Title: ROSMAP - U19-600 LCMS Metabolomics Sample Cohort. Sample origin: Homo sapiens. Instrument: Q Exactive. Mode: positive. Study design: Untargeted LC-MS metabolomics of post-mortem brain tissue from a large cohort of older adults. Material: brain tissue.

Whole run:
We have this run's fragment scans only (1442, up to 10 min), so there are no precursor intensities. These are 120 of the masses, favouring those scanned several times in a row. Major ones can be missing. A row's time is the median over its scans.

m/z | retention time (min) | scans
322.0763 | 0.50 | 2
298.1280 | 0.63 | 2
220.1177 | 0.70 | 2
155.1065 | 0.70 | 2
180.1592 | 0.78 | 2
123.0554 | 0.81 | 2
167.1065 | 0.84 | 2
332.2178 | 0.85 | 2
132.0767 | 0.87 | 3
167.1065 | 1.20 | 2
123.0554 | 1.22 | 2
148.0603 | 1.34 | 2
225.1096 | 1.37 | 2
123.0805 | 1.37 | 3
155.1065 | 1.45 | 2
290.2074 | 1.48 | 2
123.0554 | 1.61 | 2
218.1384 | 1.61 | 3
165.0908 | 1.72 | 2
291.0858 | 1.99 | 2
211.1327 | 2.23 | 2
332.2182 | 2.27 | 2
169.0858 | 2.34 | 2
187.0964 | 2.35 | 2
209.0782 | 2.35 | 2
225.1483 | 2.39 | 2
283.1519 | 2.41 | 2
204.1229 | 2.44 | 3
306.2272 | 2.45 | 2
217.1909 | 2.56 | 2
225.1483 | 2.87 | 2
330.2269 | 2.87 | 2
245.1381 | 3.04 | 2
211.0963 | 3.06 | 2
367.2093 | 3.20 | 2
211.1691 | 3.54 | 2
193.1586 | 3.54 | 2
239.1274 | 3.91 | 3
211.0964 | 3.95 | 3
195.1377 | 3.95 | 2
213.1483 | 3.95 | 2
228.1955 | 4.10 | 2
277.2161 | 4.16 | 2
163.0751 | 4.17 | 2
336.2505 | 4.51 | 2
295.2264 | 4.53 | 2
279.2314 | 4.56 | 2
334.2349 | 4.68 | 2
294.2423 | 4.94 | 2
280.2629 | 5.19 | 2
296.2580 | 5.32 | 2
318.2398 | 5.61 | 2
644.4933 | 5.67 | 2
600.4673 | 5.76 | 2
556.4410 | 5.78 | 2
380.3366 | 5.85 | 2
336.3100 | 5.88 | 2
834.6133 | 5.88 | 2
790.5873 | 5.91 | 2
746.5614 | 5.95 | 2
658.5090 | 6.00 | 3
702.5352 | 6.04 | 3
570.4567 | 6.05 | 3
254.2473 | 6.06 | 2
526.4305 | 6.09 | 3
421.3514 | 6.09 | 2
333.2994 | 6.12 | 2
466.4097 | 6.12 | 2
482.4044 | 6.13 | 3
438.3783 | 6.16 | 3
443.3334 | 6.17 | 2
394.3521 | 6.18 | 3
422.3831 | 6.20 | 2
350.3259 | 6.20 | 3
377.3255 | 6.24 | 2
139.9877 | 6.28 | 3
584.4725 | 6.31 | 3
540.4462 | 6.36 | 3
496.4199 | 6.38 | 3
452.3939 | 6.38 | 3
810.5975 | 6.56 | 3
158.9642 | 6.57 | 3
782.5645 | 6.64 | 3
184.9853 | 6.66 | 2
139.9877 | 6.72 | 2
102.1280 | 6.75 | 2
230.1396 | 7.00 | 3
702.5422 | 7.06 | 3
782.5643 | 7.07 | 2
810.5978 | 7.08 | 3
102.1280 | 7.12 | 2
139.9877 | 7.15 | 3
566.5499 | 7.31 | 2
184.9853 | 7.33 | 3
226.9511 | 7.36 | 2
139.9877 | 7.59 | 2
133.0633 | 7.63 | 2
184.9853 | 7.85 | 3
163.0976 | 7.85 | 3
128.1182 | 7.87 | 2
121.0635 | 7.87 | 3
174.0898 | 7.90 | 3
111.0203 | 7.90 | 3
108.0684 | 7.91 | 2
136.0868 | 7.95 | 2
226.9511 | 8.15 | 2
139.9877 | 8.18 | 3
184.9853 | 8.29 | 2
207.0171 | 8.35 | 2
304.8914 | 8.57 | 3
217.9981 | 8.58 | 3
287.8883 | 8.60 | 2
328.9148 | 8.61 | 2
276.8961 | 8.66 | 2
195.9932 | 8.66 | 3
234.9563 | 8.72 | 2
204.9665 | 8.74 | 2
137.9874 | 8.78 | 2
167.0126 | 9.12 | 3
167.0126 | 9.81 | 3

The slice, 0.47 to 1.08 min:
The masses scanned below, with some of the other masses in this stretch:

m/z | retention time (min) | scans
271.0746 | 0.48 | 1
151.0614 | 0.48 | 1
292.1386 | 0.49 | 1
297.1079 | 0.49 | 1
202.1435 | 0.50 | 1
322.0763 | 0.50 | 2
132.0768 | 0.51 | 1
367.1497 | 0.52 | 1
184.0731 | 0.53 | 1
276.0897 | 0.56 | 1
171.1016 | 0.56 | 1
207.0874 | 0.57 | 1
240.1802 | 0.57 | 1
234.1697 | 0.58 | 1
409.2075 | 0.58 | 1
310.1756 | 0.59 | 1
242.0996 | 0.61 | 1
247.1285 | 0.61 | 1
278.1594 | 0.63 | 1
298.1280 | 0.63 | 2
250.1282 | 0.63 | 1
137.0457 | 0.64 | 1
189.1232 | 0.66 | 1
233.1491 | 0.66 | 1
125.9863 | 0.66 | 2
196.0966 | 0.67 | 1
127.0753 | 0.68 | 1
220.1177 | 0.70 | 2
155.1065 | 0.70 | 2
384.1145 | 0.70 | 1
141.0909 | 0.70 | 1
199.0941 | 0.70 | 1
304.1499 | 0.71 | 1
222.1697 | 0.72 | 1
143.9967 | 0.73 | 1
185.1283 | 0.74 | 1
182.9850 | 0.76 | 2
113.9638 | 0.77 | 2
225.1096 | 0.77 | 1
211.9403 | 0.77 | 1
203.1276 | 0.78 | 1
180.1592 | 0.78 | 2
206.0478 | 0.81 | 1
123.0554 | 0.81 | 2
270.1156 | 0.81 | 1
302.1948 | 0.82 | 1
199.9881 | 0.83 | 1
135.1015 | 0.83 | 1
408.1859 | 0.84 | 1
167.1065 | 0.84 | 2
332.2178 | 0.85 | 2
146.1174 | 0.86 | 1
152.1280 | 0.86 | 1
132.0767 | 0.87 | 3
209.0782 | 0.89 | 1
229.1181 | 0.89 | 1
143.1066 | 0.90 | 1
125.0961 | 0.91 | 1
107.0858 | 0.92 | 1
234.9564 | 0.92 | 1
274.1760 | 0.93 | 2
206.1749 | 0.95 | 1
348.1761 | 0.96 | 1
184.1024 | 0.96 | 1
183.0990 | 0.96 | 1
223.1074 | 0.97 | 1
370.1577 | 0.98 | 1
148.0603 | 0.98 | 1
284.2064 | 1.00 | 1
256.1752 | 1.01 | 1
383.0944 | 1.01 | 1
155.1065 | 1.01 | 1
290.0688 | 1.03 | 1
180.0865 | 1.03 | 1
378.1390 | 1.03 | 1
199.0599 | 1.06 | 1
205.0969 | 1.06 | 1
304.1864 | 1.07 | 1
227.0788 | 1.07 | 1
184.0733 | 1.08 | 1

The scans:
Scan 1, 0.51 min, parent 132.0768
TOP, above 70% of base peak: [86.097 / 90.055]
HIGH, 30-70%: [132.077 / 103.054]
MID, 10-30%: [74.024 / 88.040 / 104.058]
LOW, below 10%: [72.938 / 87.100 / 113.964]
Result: Composition C4H10N3O2+; not identified further. Confidence 1.00.
Peaks: 74.024: C2H4NO2+ (loss of C2H6N2) | 88.040: C3H6NO2+ (loss of CH4N2) | 90.055: C3H8NO2+ (loss of CH2N2) | 132.077: C4H10N3O2+ precursor

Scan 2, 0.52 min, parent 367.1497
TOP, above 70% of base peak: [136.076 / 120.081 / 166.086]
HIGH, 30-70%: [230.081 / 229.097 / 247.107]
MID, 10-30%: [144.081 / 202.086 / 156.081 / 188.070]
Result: C17H23N2O7+; most likely C17H22N2O7 as [M+H]+. No structure assigned. Confidence 0.79.
Peaks: 120.081: C8H10N+ | 136.076: C8H10NO+ | 144.081: C10H10N+ | 156.081: C11H10N+ | 166.086: C9H12NO2+ | 188.070: C11H10NO2+ (loss of C6H13NO5) | 202.086: C12H12NO2+ (loss of C5H11NO5) | 229.097: C13H13N2O2+ (loss of C4H10O5) | 230.081: C13H12NO3+ (loss of C4H11NO4) | 247.107: C13H15N2O3+ (loss of C4H8O4)
Chance of each structure for C17H22N2O7 [M+H]+: Tryptophan 2-C-mannoside, NC(Cc1c(C2OC(CO)C(O)C(O)C2O)[nH]c2ccccc12)C(=O)O: 0.28 | 1-beta-D-Glucopyranosyl-L-tryptophan, NC(Cc1cn(C2OC(CO)C(O)C(O)C2O)c2ccccc12)C(=O)O: 0.07 | none of these: 0.65

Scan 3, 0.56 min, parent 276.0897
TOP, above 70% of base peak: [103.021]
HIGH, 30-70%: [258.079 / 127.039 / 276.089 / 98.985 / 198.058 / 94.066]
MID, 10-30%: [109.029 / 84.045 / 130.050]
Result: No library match. Candidate ion formulas, none certain: C11H18NO5S+, score 0.89. If right, neutral C11H17NO5S, [M+H]+. If C11H18NO5S+: assigned ions: 258.079 C11H16NO4S+, 198.058 C9H12NO2S+, 130.050 C5H8NO3+, 127.039 C6H7O3+, 109.029 C6H5O2+, 103.021 C4H7OS+, 94.066 C6H8N+, 84.045 C4H6NO+. Mass differences fit H2O to 258.079.

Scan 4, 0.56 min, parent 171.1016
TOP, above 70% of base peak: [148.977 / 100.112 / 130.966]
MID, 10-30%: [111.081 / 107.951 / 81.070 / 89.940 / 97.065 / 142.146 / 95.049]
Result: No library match. Formula: undetermined. Mass differences fit C2H4O2 to 111.081. Low-mass fragments fit 111.081 C7H11O+, 97.065 C6H9O+, 95.049 C6H7O+, 81.070 C6H9+.

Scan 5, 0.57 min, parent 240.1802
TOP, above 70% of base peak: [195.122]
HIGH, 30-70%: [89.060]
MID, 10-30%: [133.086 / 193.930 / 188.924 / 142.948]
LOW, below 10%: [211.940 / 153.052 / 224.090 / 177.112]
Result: Tentatively 3,6,9,12-Tetraoxatetradecan-1-ol, CCOCCOCCOCCOCCO (C10H22O5, [M+NH4]+). Confidence 0.60. Likely class: Organooxygen compounds.
Peaks: 89.060: C4H9O2+ | 177.112: C8H17O4+ | 195.122: C8H19O5+ (loss of C2H7N)
Chance of each structure for C10H22O5 [M+NH4]+: 3,6,9,12-Tetraoxatetradecan-1-ol, CCOCCOCCOCCOCCO: 0.60 | none of these: 0.40

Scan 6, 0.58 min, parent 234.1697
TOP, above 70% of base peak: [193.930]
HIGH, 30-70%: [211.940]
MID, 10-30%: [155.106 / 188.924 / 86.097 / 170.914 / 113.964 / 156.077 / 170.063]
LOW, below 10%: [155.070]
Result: Tentative composition C11H24NO4+. This scan alone may not settle the call. Much of the strong signal is not assigned to this ion.

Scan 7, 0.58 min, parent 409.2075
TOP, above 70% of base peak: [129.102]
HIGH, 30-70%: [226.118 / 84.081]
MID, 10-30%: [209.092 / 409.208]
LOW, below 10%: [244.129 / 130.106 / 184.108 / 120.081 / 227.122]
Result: Likely Asp-Lys-Phe, NCCCCC(NC(=O)C(N)CC(=O)O)C(=O)NC(Cc1ccccc1)C(=O)O or a close isomer (C19H28N4O6, [M+H]+). Confidence 0.71.
Peaks: 84.081: C5H10N+ | 120.081: C8H10N+ | 129.102: C6H13N2O+ | 184.108: C8H14N3O2+ | 209.092: C10H13N2O3+ | 226.118: C10H16N3O3+ (loss of C9H13NO3) | 244.129: C10H18N3O4+ (loss of C9H11NO2) | 409.208: C19H29N4O6+ precursor

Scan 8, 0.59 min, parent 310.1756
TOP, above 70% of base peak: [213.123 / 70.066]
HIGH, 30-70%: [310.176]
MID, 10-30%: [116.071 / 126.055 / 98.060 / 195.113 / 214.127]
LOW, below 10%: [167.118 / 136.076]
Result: Likely Pro-Pro-Pro, O=C(O)C1CCCN1C(=O)C1CCCN1C(=O)C1CCCN1 or a close isomer (C15H23N3O4, [M+H]+). Confidence 0.78.
Peaks: 70.066: C4H8N+ | 98.060: C5H8NO+ | 116.071: C5H10NO2+ (loss of C10H14N2O2) | 126.055: C6H8NO2+ (loss of C9H16N2O2) | 136.076: C8H10NO+ (loss of C7H14N2O3) | 167.118: C9H15N2O+ (loss of C6H9NO3) | 195.113: C10H15N2O2+ (loss of C5H9NO2) | 213.123: C10H17N2O3+ (loss of C5H7NO) | 310.176: C15H24N3O4+ precursor

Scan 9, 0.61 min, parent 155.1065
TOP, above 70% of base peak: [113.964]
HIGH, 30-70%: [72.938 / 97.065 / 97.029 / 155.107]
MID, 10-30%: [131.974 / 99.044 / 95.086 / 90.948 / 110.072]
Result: C9H15O2+; most likely C9H14O2 as [M+H]+. No structure assigned. Much of the strong signal is not assigned to this ion.

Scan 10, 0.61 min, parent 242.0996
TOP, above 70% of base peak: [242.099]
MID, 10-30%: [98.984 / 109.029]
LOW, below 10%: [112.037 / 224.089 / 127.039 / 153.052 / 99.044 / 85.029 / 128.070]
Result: [M+Na]+ of C9H17NO5, probably pantothenic acid, CC(C)(CO)C(O)C(=O)NCCC(=O)O. Confidence 0.79.
Peaks: 85.029: C4H5O2+ (loss of C5H12NNaO3) | 99.044: C5H7O2+ (loss of C4H10NNaO3) | 109.029: C6H5O2+ | 112.037: C3H7NNaO2+ (loss of C6H10O3) | 127.039: C6H7O3+ | 128.070: C6H10NO2+ (loss of C3H7NaO3) | 153.052: C6H10NaO3+ (loss of C3H7NO2) | 224.089: C9H15NNaO4+ (loss of H2O) | 242.099: C9H17NNaO5+ precursor
Chance of each structure for C9H17NO5 [M+Na]+: pantothenic acid, CC(C)(CO)C(O)C(=O)NCCC(=O)O: 0.79 | none of these: 0.21

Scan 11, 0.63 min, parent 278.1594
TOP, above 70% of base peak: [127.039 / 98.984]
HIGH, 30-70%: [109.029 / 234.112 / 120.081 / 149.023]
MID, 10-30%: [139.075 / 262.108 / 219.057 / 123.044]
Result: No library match. Formula: undetermined. Low-mass fragments fit 120.081 C8H10N+.

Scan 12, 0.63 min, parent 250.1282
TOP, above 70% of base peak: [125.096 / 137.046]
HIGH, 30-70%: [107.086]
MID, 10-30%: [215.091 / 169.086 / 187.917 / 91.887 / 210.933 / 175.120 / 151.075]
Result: Tentative composition C10H20NO6+. Another ion of the same compound would help confirm this. Confidence 0.80.
Peaks: 107.086: C8H11+ | 125.096: C8H13O+ (loss of C2H7NO5) | 151.075: C9H11O2+ | 169.086: C9H13O3+ | 215.091: C10H15O5+ (loss of H2O + NH3)

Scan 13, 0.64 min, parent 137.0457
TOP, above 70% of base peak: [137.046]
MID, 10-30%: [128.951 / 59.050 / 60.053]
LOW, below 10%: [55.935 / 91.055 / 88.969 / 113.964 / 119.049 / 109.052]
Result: C5H5N4O+; most likely C5H4N4O as [M+H]+. No structure assigned.

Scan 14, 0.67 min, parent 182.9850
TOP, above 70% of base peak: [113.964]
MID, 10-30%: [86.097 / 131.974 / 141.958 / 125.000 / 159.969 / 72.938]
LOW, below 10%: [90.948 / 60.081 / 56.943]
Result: Reads as inorganic or metal-containing ion. Confidence 0.80.

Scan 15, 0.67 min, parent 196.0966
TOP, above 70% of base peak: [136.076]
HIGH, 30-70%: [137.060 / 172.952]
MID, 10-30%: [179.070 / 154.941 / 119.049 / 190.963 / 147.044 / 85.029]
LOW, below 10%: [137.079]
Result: [M+H]+ of C10H13NO3, probably Tyrosine methyl ester, COC(=O)C(N)Cc1ccc(O)cc1. Confidence 0.76.
Peaks: 85.029: C4H5O2+ (loss of C6H9NO) | 119.049: C8H7O+ (loss of C2H7NO2) | 136.076: C8H10NO+ tyrosine immonium | 137.060: C8H9O2+ (loss of C2H5NO) | 147.044: C9H7O2+ | 179.070: C10H11O3+ (loss of NH3)
Chance of each structure for C10H13NO3 [M+H]+: Tyrosine methyl ester, COC(=O)C(N)Cc1ccc(O)cc1: 0.76 | none of these: 0.24

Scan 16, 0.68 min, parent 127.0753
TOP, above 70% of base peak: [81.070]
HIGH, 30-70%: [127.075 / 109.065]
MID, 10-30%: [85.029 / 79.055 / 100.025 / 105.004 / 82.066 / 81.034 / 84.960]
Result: C7H11O2+; most likely C7H10O2 as [M+H]+. No structure assigned. Confidence 0.81.
Peaks: 79.055: C6H7+ (loss of CH4O2) | 81.034: C5H5O+ (loss of C2H6O) | 81.070: C6H9+ (loss of CH2O2) | 85.029: C4H5O2+ (loss of C3H6) | 109.065: C7H9O+ (loss of H2O) | 127.075: C7H11O2+ precursor

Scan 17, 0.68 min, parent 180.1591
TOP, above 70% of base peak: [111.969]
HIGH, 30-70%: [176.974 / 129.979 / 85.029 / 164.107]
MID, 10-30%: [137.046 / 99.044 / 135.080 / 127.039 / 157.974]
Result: Reads as inorganic or metal-containing ion. This scan alone may not settle the call. Confidence 0.78.

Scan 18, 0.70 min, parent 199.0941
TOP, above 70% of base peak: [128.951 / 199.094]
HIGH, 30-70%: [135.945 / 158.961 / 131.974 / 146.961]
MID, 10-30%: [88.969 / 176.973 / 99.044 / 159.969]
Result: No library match. Formula: undetermined.

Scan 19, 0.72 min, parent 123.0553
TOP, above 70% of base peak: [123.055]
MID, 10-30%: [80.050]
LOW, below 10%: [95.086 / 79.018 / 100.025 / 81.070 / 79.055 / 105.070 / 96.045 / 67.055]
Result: [M+H]+ of C6H6N2O, probably Nicotinamide, NC(=O)c1cccnc1.

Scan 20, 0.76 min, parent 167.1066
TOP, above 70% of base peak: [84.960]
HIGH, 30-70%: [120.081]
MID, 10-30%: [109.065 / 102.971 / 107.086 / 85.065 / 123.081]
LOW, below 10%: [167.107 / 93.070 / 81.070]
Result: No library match. Formula: undetermined. Mass differences fit C2H4O2 to 107.086. Low-mass fragments fit 123.081 C8H11O+, 120.081 C8H10N+, 109.065 C7H9O+, 107.086 C8H11+, 93.070 C7H9+, 85.065 C5H9O+, 81.070 C6H9+.

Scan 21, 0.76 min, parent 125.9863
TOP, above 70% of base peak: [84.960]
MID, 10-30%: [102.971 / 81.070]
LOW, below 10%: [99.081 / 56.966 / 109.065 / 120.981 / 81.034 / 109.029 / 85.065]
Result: Likely calcium adduct ion: CaC3H4NO2+. Confidence 0.65.

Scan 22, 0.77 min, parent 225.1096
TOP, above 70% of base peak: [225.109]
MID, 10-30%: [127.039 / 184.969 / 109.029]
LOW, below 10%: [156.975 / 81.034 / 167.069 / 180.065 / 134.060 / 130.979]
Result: C10H18NaO4+; most likely C10H18O4 as [M+Na]+. No structure assigned. Another ion of the same compound would help confirm this. Confidence 0.83.
Peaks: 81.034: C5H5O+ | 109.029: C6H5O2+ | 127.039: C6H7O3+ | 167.069: C7H12NaO3+ (loss of C3H6O) | 225.109: C10H18NaO4+ precursor

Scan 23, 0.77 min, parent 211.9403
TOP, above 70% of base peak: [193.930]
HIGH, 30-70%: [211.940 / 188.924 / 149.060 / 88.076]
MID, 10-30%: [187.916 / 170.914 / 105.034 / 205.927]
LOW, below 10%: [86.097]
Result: Reads as inorganic or metal-containing ion. Confidence 0.80.

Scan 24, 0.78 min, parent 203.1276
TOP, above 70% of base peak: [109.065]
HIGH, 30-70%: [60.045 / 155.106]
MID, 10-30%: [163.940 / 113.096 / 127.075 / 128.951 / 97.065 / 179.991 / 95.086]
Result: Comes out with scan 22, and the two masses fit one molecule, C10H18O4, as [M+Na]+ there and [M+H]+ here. The ion is then C10H19O4+.
Peaks: 95.086: C7H11+ (loss of C3H8O4) | 97.065: C6H9O+ (loss of C4H10O3) | 109.065: C7H9O+ | 113.096: C7H13O+ (loss of C3H6O3) | 127.075: C7H11O2+ (loss of C3H8O2) | 155.106: C9H15O2+ (loss of CH4O2)

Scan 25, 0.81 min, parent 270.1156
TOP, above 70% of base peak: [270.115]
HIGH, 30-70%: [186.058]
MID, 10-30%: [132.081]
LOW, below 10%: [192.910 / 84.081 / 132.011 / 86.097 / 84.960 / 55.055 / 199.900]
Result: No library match. Candidate ion formulas, none certain: C13H20NO3S+, score 0.55. If right, neutral C13H19NO3S, [M+H]+. If C13H20NO3S+: assigned ions: 186.058 C8H12NO2S+, 132.081 C9H10N+, 132.011 C4H6NO2S+, 86.097 C5H12N+, 84.081 C5H10N+, 55.055 C4H7+.

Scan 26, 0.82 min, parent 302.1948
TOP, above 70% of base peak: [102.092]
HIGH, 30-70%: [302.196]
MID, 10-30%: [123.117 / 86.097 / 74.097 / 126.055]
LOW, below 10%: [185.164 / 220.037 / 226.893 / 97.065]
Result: Tentatively CC1(C)CC(OC(=O)CCC(=O)O)CC(C)(C)N1CCO (C15H27NO5, [M+H]+). This scan alone may not settle the call. Confidence 0.52.
Peaks: 74.097: C4H12N+ | 86.097: C5H12N+ | 97.065: C6H9O+ | 102.092: C5H12NO+ | 123.117: C9H15+ (loss of C6H13NO5) | 126.055: C6H8NO2+ (loss of C9H20O3) | 302.196: C15H28NO5+ precursor
Chance of each structure for C15H27NO5 [M+H]+: CC1(C)CC(OC(=O)CCC(=O)O)CC(C)(C)N1CCO: 0.52 | CC1(C)CC(O)CC(C)(C)N1CCOC(=O)CCC(=O)O: 0.04 | CCON1C(C)(C)CC(OC(=O)CCC(=O)O)CC1(C)C: 0.03 | CC(O)N1C(C)(C)CC(OC(=O)CCC(=O)O)CC1(C)C: 0.03 | none of these: 0.38

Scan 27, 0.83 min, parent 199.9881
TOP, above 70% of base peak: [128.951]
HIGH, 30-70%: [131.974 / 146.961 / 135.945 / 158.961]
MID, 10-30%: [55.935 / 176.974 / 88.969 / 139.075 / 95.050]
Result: Reads as inorganic or metal-containing ion. Confidence 0.80.

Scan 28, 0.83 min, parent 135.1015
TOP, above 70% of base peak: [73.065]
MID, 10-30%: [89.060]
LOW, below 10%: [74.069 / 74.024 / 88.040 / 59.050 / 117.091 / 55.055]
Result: [M+H]+ of C6H14O3, probably 2-(2-Ethoxyethoxy)ethanol, CCOCCOCCO. Confidence 0.80. Likely class: Organooxygen compounds.
Peaks: 73.065: C4H9O+ (loss of C2H6O2) | 89.060: C4H9O2+ (loss of C2H6O)
Chance of each structure for C6H14O3 [M+H]+: 2-(2-Ethoxyethoxy)ethanol, CCOCCOCCO: 0.80 | none of these: 0.20

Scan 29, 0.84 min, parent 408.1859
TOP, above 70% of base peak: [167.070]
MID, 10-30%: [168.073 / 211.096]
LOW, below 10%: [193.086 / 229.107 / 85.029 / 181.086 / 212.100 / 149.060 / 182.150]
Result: Tentatively COc1cc(CC(O)CO)cc(OC)c1OC1OC(CO)C(O)C(O)C1O or a related isomer (C17H26O10, [M+NH4]+). Confidence 0.53.
Peaks: 167.070: C9H11O3+ | 193.086: C11H13O3+ | 211.096: C11H15O4+ (loss of C6H15NO6) | 229.107: C11H17O5+ (loss of C6H13NO5)

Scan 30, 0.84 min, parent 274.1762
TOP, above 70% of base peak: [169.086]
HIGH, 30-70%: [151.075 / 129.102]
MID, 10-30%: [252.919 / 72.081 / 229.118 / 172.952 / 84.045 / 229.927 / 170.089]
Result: Tentative composition C12H24N3O4+. This scan alone may not settle the call. Confidence 0.73.
Peaks: 72.081: C4H10N+ | 84.045: C4H6NO+ (loss of C8H18N2O3) | 129.102: C6H13N2O+ (loss of C6H11NO3) | 151.075: C9H11O2+ | 169.086: C9H13O3+ (loss of C3H11N3O) | 229.118: C10H17N2O4+ (loss of C2H7N)
Chance of each structure for C12H23N3O4 [M+H]+: Gly-Val-Val, CC(C)C(NC(=O)C(NC(=O)CN)C(C)C)C(=O)O: 0.29 | Val-Gly-Val, CC(C)C(N)C(=O)NCC(=O)NC(C(=O)O)C(C)C: 0.03 | none of these: 0.68

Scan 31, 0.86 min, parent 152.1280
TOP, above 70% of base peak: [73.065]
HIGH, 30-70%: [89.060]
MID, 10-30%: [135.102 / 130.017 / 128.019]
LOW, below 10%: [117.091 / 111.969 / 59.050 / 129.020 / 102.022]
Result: Appears at about the same time as scan 28, and together they fit one molecule, C6H14O3, as [M+H]+ there and [M+NH4]+ here. Tentatively 2-(2-Ethoxyethoxy)ethanol, CCOCCOCCO (C6H14O3, [M+NH4]+). Confidence 0.69.
Peaks: 59.050: C3H7O+ | 73.065: C4H9O+ | 89.060: C4H9O2+ | 117.091: C6H13O2+ (loss of H2O + NH3) | 135.102: C6H15O3+ (loss of NH3)
Chance of each structure for C6H14O3 [M+NH4]+: 2-(2-Ethoxyethoxy)ethanol, CCOCCOCCO: 0.69 | none of these: 0.31

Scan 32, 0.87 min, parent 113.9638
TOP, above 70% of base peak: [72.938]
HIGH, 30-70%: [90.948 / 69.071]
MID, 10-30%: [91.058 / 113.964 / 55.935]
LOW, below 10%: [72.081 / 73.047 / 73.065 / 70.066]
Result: Likely iron adduct ion: FeC2H4NO+. Confidence 0.97.

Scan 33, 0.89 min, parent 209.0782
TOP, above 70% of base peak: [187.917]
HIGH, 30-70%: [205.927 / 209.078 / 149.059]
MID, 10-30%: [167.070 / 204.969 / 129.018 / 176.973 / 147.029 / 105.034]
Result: Composition C9H14NaO4+; not identified further. Another ion of the same compound would help confirm this. Much of the strong signal is not assigned to this ion.

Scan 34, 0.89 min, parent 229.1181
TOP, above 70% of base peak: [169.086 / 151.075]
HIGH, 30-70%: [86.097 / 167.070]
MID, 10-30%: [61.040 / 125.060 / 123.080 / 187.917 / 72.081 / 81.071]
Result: C10H17N2O4+; most likely C10H16N2O4 as [M+H]+. No structure assigned. Confidence 0.82.
Peaks: 72.081: C4H10N+ (loss of C6H7NO4) | 81.071: C6H9+ (loss of C4H8N2O4) | 86.097: C5H12N+ (loss of C5H5NO4) | 123.080: C8H11O+ (loss of C2H6N2O3) | 125.060: C7H9O2+ (loss of C3H8N2O2) | 151.075: C9H11O2+ (loss of CH6N2O2) | 167.070: C9H11O3+ (loss of CH6N2O) | 169.086: C9H13O3+ (loss of CH4N2O)

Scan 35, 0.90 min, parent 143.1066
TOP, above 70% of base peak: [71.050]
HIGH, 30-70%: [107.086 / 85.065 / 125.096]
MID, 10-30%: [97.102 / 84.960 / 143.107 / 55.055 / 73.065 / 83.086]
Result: C8H15O2+; most likely C8H14O2 as [M+H]+. No structure assigned. Confidence 0.89.
Peaks: 55.055: C4H7+ (loss of C4H8O2) | 71.050: C4H7O+ (loss of C4H8O) | 73.065: C4H9O+ (loss of C4H6O) | 83.086: C6H11+ (loss of C2H4O2) | 85.065: C5H9O+ (loss of C3H6O) | 97.102: C7H13+ (loss of CH2O2) | 107.086: C8H11+ (loss of 2 H2O) | 125.096: C8H13O+ (loss of H2O) | 143.107: C8H15O2+ precursor

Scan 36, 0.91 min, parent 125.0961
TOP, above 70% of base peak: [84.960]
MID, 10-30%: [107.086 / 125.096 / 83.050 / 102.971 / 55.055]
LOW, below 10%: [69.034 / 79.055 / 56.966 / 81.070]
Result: Comes out with scan 35, and the two masses fit one molecule, C8H14O2, as [M+H]+ there and [M+H-H2O]+ here. That would make the ion C8H13O+.

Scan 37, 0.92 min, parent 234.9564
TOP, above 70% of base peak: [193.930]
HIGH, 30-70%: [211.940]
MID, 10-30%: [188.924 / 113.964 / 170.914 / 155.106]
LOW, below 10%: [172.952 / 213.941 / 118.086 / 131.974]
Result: Reads as inorganic or metal-containing ion. Confidence 0.80.

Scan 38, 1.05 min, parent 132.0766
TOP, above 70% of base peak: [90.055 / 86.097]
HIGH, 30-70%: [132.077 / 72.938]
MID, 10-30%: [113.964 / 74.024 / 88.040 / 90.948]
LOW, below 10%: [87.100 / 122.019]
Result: [M+H]+ of C4H9N3O2, probably Creatine, CN(CC(=O)O)C(=N)N.

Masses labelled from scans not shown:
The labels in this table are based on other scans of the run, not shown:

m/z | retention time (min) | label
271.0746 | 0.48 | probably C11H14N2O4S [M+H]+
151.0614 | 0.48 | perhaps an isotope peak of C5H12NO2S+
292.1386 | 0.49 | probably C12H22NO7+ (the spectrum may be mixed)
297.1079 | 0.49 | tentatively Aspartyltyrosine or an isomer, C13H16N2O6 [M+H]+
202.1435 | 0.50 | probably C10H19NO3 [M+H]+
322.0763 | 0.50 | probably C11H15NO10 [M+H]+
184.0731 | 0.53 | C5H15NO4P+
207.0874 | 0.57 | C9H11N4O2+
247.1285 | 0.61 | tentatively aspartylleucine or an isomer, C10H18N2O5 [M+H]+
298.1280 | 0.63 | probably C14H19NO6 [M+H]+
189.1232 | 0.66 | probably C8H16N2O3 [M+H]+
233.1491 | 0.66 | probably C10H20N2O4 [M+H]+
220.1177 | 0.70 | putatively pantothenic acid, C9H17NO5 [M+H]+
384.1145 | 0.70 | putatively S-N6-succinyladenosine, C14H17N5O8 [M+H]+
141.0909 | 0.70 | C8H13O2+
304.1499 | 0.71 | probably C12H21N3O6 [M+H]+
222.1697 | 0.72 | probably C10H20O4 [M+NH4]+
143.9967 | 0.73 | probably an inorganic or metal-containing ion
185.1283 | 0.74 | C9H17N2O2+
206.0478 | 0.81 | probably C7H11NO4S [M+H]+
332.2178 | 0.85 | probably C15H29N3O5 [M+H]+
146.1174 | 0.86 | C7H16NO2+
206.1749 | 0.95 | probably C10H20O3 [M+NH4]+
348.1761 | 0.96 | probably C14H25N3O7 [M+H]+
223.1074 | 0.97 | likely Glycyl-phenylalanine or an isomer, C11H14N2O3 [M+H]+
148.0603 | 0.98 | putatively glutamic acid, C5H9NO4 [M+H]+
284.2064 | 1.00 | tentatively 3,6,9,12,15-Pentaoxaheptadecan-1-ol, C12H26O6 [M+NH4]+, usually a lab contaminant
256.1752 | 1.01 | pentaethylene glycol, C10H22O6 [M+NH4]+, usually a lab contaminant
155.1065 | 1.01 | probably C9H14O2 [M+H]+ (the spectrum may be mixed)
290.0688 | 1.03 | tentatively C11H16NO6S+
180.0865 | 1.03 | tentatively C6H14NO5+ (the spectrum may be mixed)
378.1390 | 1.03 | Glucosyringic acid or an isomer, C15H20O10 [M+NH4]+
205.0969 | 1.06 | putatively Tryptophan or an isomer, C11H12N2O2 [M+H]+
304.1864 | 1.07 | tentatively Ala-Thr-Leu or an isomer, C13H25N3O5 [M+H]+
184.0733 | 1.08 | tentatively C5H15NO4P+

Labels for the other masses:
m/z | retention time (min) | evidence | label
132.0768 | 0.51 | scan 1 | C4H10N3O2+
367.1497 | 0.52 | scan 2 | probably C17H22N2O7 [M+H]+
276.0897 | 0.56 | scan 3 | unlabelled
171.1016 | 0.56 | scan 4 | unlabelled
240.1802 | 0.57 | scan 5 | tentatively 3,6,9,12-Tetraoxatetradecan-1-ol, C10H22O5 [M+NH4]+, usually a lab contaminant
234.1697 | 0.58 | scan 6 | tentatively C11H24NO4+ (the spectrum may be mixed)
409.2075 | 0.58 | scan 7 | likely Asp-Lys-Phe or an isomer, C19H28N4O6 [M+H]+
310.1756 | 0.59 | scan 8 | likely Pro-Pro-Pro or an isomer, C15H23N3O4 [M+H]+
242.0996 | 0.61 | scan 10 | likely pantothenic acid, C9H17NO5 [M+Na]+
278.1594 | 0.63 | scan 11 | unlabelled
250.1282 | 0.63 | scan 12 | tentatively C10H20NO6+
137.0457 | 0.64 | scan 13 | probably C5H4N4O [M+H]+
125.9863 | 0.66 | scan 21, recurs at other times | probably a calcium adduct ion (perhaps background, or a peak's tail)
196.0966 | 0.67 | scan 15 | likely Tyrosine methyl ester, C10H13NO3 [M+H]+
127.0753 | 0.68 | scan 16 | probably C7H10O2 [M+H]+
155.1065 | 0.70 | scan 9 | probably C9H14O2 [M+H]+ (the spectrum may be mixed)
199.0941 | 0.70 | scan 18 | unlabelled
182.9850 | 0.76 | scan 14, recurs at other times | probably an inorganic or metal-containing ion (perhaps background, or a peak's tail)
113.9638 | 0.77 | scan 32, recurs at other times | probably an iron adduct ion (perhaps background, or a peak's tail)
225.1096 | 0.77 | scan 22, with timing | probably [M+Na]+ of the molecule that gives 203.1276 (C10H18O4)
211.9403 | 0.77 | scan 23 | probably an inorganic or metal-containing ion
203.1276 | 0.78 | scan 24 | probably C10H18O4 [M+H]+
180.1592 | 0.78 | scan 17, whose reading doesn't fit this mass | unlabelled
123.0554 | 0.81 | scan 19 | likely Nicotinamide, C6H6N2O [M+H]+
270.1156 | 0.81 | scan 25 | unlabelled
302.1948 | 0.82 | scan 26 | tentatively CC1(C)CC(OC(=O)CCC(=O)O)CC(C)(C)N1CCO, C15H27NO5 [M+H]+, usually a lab contaminant
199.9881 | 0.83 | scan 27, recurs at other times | probably an inorganic or metal-containing ion (perhaps background, or a peak's tail)
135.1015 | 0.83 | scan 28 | likely 2-(2-Ethoxyethoxy)ethanol, C6H14O3 [M+H]+, usually a lab contaminant
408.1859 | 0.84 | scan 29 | tentatively COc1cc(CC(O)CO)cc(OC)c1OC1OC(CO)C(O)C(O)C1O or an isomer, C17H26O10 [M+NH4]+
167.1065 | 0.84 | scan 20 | unlabelled
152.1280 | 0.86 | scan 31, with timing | probably [M+NH4]+ of the molecule that gives 135.1015 (likely 2-(2-Ethoxyethoxy)ethanol), usually a lab contaminant
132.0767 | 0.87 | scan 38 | likely Creatine, C4H9N3O2 [M+H]+
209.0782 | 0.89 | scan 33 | probably C9H14NaO4+ (the spectrum may be mixed)
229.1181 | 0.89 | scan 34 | probably C10H16N2O4 [M+H]+
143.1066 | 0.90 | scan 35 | probably C8H14O2 [M+H]+
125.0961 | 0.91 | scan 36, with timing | probably [M+H-H2O]+ of the molecule that gives 143.1066 (C8H14O2)
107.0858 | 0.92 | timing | probably [M+H-2H2O]+ of the molecule that gives 143.1066 (C8H14O2)
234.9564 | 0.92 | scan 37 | probably an inorganic or metal-containing ion
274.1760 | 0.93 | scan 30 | tentatively C12H24N3O4+
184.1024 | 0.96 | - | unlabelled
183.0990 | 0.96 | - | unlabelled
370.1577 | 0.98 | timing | probably [M+Na]+ of the molecule that gives 348.1761 (C14H25N3O7)
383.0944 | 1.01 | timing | probably [M+Na]+ of the molecule that gives 378.1390 (Glucosyringic acid or an isomer)
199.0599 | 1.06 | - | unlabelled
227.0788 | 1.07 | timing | probably [M+Na]+ of the molecule that gives 205.0969 (putatively Tryptophan or an isomer)

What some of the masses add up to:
- At 0.78 min, 2 masses probably come from one molecule, C10H18O4: 203.1276 [M+H]+ and 225.1096 [M+Na]+.
- At 0.83 min, 2 masses probably come from one molecule, likely 2-(2-Ethoxyethoxy)ethanol (C6H14O3), usually a lab contaminant: 135.1015 [M+H]+ and 152.1280 [M+NH4]+.
- At 0.90 min, 3 masses probably come from one molecule, C8H14O2: 143.1066 [M+H]+, 125.0961 [M+H-H2O]+ and 107.0858 [M+H-2H2O]+.
- At 0.96 min, 2 masses probably come from one molecule, C14H25N3O7: 348.1761 [M+H]+ and 370.1577 [M+Na]+.
- At 1.03 min, 2 masses probably come from one molecule, Glucosyringic acid or an isomer (C15H20O10): 378.1390 [M+NH4]+ and 383.0944 [M+Na]+.
- At 1.06 min, 2 masses probably come from one molecule, putatively Tryptophan or an isomer (C11H12N2O2): 205.0969 [M+H]+ and 227.0788 [M+Na]+.